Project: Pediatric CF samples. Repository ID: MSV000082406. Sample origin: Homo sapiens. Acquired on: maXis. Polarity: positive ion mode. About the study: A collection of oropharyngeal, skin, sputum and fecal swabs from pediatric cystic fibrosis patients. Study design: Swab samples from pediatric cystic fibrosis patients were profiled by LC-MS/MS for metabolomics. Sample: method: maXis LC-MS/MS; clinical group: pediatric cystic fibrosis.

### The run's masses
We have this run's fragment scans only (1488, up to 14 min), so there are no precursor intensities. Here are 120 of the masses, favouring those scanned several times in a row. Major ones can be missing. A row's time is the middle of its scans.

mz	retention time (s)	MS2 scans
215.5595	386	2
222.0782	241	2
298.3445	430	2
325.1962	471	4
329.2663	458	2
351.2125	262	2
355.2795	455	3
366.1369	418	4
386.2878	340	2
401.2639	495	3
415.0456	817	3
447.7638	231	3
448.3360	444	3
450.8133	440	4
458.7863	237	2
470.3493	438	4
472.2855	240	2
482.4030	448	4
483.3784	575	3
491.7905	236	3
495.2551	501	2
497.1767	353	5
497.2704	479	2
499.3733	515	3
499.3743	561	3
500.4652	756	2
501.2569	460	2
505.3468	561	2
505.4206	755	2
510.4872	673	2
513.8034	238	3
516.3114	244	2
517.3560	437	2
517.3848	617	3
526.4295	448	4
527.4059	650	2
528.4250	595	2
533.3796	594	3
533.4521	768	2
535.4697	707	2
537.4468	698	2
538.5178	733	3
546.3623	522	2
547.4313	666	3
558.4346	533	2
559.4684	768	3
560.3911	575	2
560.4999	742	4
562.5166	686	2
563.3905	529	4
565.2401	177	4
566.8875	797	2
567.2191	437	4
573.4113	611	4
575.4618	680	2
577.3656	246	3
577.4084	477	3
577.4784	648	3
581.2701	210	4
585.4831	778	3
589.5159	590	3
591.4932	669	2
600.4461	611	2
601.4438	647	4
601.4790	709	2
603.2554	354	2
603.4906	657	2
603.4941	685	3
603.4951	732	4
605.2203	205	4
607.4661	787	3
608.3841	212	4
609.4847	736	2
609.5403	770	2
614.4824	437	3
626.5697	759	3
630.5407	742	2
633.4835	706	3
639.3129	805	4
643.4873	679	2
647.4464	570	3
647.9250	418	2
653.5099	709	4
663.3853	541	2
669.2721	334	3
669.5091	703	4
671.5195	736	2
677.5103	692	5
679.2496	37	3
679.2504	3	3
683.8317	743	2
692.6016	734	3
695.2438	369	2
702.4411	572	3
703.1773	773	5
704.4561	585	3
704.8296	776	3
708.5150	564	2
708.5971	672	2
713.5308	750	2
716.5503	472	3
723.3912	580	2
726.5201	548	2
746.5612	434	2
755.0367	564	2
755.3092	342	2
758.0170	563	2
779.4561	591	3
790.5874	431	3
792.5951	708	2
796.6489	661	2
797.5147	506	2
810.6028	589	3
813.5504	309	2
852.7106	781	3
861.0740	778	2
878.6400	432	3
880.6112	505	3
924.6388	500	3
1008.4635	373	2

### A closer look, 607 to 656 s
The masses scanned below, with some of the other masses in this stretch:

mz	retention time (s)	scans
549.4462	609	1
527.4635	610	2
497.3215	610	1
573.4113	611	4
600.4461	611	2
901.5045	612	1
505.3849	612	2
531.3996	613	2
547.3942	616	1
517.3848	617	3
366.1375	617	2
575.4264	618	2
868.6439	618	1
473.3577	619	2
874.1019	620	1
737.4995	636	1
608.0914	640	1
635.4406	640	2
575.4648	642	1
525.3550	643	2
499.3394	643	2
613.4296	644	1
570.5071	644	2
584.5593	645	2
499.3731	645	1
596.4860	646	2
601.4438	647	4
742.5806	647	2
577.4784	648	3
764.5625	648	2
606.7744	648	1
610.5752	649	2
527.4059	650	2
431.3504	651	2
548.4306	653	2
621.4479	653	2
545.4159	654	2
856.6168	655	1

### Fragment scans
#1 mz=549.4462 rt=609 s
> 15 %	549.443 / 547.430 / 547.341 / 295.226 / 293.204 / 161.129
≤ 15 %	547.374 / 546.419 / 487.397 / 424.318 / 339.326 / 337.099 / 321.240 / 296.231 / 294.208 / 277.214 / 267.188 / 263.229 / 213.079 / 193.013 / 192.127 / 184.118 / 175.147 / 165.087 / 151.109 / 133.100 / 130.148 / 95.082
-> Small ions: 133.100 C10H13+. No confident formula. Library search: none.

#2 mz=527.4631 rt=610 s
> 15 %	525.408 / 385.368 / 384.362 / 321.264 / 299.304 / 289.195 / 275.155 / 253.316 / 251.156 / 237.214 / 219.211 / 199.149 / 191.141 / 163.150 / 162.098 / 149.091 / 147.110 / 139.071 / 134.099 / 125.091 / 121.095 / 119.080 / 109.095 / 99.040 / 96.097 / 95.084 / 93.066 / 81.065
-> Small ions: 149.091 C5H13N2O3+. No confident formula. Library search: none.

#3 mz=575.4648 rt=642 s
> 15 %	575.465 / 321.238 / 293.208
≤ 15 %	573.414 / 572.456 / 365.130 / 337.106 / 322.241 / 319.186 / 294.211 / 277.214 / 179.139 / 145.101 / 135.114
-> Ion formula probably C34H64NaO5+.
Assigned peaks:
- 145.101 = C11H13+
- 179.139 = C10H20NaO+
- 293.208 = C16H30NaO3+
- 319.186 = C17H28NaO4+
- 321.238 = C18H34NaO3+
- 575.465 = C34H64NaO5+ precursor

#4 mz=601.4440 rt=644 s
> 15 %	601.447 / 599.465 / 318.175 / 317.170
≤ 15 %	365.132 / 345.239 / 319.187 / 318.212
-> Ion formula probably C37H61O6+. A better scan would help confirm this. Some main peaks are unassigned, so the spectrum may be mixed.

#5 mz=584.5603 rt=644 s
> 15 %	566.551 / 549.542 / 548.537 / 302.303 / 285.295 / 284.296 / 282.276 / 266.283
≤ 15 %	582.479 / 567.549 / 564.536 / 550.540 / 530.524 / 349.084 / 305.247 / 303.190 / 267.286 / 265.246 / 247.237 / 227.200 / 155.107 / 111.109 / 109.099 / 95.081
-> Ion formula probably C36H74NO4+. A better scan would help confirm this. Confidence 0.73.
Assigned peaks:
- 155.107 = C9H15O2+
- 227.200 = C14H27O2+
- 266.283 = C18H36N+
- 302.303 = C18H40NO2+
- 305.247 = C20H33O2+
- 548.537 = C36H70NO2+
- 566.551 = C36H72NO3+

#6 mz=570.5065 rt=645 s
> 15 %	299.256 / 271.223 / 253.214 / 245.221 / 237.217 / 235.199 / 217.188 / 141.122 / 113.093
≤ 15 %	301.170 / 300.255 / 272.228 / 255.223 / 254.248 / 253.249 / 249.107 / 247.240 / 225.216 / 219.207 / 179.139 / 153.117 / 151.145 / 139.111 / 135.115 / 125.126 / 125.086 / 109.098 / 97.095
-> Ion formula probably C34H68NO5+. Some main peaks are unassigned, so the spectrum may be mixed.

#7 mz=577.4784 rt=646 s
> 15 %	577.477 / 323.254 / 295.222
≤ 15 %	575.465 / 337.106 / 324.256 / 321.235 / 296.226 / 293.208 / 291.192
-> Ion C34H66NaO5+, likely [M+Na]+ of C34H66O5; structure open. Confidence 0.71.
Assigned peaks:
- 291.192 = C16H28NaO3+
- 293.208 = C16H30NaO3+
- 295.222 = C16H32NaO3+
- 323.254 = C18H36NaO3+
- 577.477 = C34H66NaO5+ precursor

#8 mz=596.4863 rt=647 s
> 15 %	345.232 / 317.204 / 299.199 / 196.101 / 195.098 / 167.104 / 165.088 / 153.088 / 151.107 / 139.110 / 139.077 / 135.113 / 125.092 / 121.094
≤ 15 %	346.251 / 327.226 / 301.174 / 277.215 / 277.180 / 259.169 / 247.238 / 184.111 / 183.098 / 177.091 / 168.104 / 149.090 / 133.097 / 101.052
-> The ion is C35H66NO6+. A better scan would help confirm this. Some main peaks are unassigned, so the spectrum may be mixed.

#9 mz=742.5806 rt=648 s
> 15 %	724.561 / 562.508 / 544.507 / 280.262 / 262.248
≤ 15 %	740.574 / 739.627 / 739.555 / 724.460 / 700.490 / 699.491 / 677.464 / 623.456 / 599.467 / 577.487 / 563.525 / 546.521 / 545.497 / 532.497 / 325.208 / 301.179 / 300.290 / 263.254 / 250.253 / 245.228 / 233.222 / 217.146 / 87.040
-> The ion is C42H80NO9+.

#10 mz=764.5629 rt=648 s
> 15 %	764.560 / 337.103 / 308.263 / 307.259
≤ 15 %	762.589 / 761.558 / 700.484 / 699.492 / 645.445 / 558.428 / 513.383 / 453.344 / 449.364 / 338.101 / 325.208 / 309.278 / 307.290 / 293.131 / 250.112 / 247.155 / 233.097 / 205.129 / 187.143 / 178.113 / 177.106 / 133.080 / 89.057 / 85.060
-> The ion is C42H79NNaO9+. Another ion of the same compound would help confirm this.

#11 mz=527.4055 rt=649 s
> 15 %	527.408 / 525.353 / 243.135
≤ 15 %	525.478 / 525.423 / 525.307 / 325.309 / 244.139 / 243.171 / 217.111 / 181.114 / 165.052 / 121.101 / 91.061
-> Ion formula probably C32H56NaO4+. Another ion of the same compound would help confirm this. Confidence 0.59.
Assigned peaks:
- 121.101 = C9H13+
- 165.052 = C7H10NaO3+
- 243.135 = C14H20NaO2+
- 243.171 = C15H24NaO+
- 325.309 = C21H41O2+
- 527.408 = C32H56NaO4+ precursor

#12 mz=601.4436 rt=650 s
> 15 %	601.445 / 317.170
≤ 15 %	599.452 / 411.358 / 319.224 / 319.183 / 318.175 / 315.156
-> Ion formula probably C37H61O6+. A better scan would help confirm this. Some main peaks are unassigned, so the spectrum may be mixed.

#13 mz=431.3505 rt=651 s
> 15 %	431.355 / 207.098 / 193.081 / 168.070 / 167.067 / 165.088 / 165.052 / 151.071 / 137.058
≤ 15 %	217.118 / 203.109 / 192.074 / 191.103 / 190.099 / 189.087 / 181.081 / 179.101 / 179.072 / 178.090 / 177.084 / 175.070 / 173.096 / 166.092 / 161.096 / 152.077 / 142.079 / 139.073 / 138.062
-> Ion formula probably C28H47O3+. A better scan would help confirm this. Some main peaks are unassigned, so the spectrum may be mixed.

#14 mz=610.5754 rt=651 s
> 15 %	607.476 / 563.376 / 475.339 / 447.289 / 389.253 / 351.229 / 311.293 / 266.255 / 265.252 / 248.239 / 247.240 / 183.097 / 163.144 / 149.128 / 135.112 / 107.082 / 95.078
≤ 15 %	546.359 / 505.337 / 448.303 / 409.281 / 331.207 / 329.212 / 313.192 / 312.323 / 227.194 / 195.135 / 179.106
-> Tentatively 2-[(Z)-octadec-9-enoyl]oxyicosanoic acid, CCCCCCCCC=CCCCCCCCC(=O)OC(CCCCCCCCCCCCCCCCCC)C(=O)O or a related isomer (C38H72O4, [M+NH4]+).

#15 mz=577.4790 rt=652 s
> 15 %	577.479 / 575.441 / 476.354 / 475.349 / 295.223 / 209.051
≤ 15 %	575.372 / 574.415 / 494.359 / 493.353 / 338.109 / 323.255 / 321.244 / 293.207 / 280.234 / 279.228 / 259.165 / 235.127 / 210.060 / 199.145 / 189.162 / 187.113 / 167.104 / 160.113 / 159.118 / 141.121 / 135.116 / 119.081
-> Ion formula probably C34H66NaO5+. A better scan would help confirm this. Some main peaks are unassigned, so the spectrum may be mixed.

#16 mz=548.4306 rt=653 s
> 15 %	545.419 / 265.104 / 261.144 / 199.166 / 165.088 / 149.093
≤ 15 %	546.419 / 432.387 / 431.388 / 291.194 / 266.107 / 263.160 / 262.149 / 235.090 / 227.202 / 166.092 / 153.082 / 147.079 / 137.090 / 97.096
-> Ion formula probably C33H58NO5+. Another ion of the same compound would help confirm this. Some main peaks are unassigned, so the spectrum may be mixed.

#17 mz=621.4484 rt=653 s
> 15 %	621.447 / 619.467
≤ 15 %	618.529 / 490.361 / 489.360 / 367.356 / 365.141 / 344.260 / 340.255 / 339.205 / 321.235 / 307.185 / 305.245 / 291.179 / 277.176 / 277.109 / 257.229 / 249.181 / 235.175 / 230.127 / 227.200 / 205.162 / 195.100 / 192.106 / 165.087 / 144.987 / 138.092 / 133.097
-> Ion formula probably C38H62NaO5+. Another ion of the same compound would help confirm this.

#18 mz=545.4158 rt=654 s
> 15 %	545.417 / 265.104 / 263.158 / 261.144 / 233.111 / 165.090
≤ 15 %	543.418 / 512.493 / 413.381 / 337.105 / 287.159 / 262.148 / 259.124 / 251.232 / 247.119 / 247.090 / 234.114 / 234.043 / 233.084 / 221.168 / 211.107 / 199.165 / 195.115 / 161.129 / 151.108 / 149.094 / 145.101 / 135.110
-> Ion C32H58NaO5+, likely [M+Na]+ of C32H58O5; structure open. A better scan would help confirm this. Confidence 0.82.
Assigned peaks:
- 145.101 = C11H13+
- 149.094 = C8H14NaO+
- 151.108 = C8H16NaO+
- 165.090 = C10H13O2+
- 261.144 = C14H22NaO3+
- 265.104 = C12H18NaO5+
- 545.417 = C32H58NaO5+ precursor

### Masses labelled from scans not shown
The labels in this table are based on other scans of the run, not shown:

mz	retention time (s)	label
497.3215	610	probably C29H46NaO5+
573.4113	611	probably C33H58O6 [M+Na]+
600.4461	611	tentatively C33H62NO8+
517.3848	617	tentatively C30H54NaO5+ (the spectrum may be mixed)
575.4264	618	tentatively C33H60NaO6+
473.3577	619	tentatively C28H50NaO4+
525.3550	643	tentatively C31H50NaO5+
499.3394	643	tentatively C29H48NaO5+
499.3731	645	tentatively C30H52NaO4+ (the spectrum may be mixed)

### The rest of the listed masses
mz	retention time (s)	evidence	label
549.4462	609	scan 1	unlabelled
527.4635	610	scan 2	unlabelled
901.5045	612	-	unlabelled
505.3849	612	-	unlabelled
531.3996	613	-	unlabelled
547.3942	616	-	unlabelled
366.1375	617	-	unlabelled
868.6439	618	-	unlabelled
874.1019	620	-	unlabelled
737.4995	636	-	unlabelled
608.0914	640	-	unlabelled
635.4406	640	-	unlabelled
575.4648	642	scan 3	tentatively C34H64NaO5+
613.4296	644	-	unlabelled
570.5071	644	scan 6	tentatively C34H68NO5+ (the spectrum may be mixed)
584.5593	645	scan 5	tentatively C36H74NO4+
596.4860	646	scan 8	probably C35H66NO6+ (the spectrum may be mixed)
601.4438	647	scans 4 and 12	tentatively C37H61O6+ (the spectrum may be mixed)
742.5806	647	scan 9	probably C42H80NO9+
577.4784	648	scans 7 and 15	probably C34H66O5 [M+Na]+
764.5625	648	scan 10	probably C42H79NNaO9+
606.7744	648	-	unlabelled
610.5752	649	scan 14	tentatively 2-[(Z)-octadec-9-enoyl]oxyicosanoic acid or an isomer, C38H72O4 [M+NH4]+
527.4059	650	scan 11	tentatively C32H56NaO4+
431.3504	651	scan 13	tentatively C28H47O3+ (the spectrum may be mixed)
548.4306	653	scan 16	tentatively C33H58NO5+ (the spectrum may be mixed)
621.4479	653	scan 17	tentatively C38H62NaO5+
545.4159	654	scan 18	probably C32H58O5 [M+Na]+
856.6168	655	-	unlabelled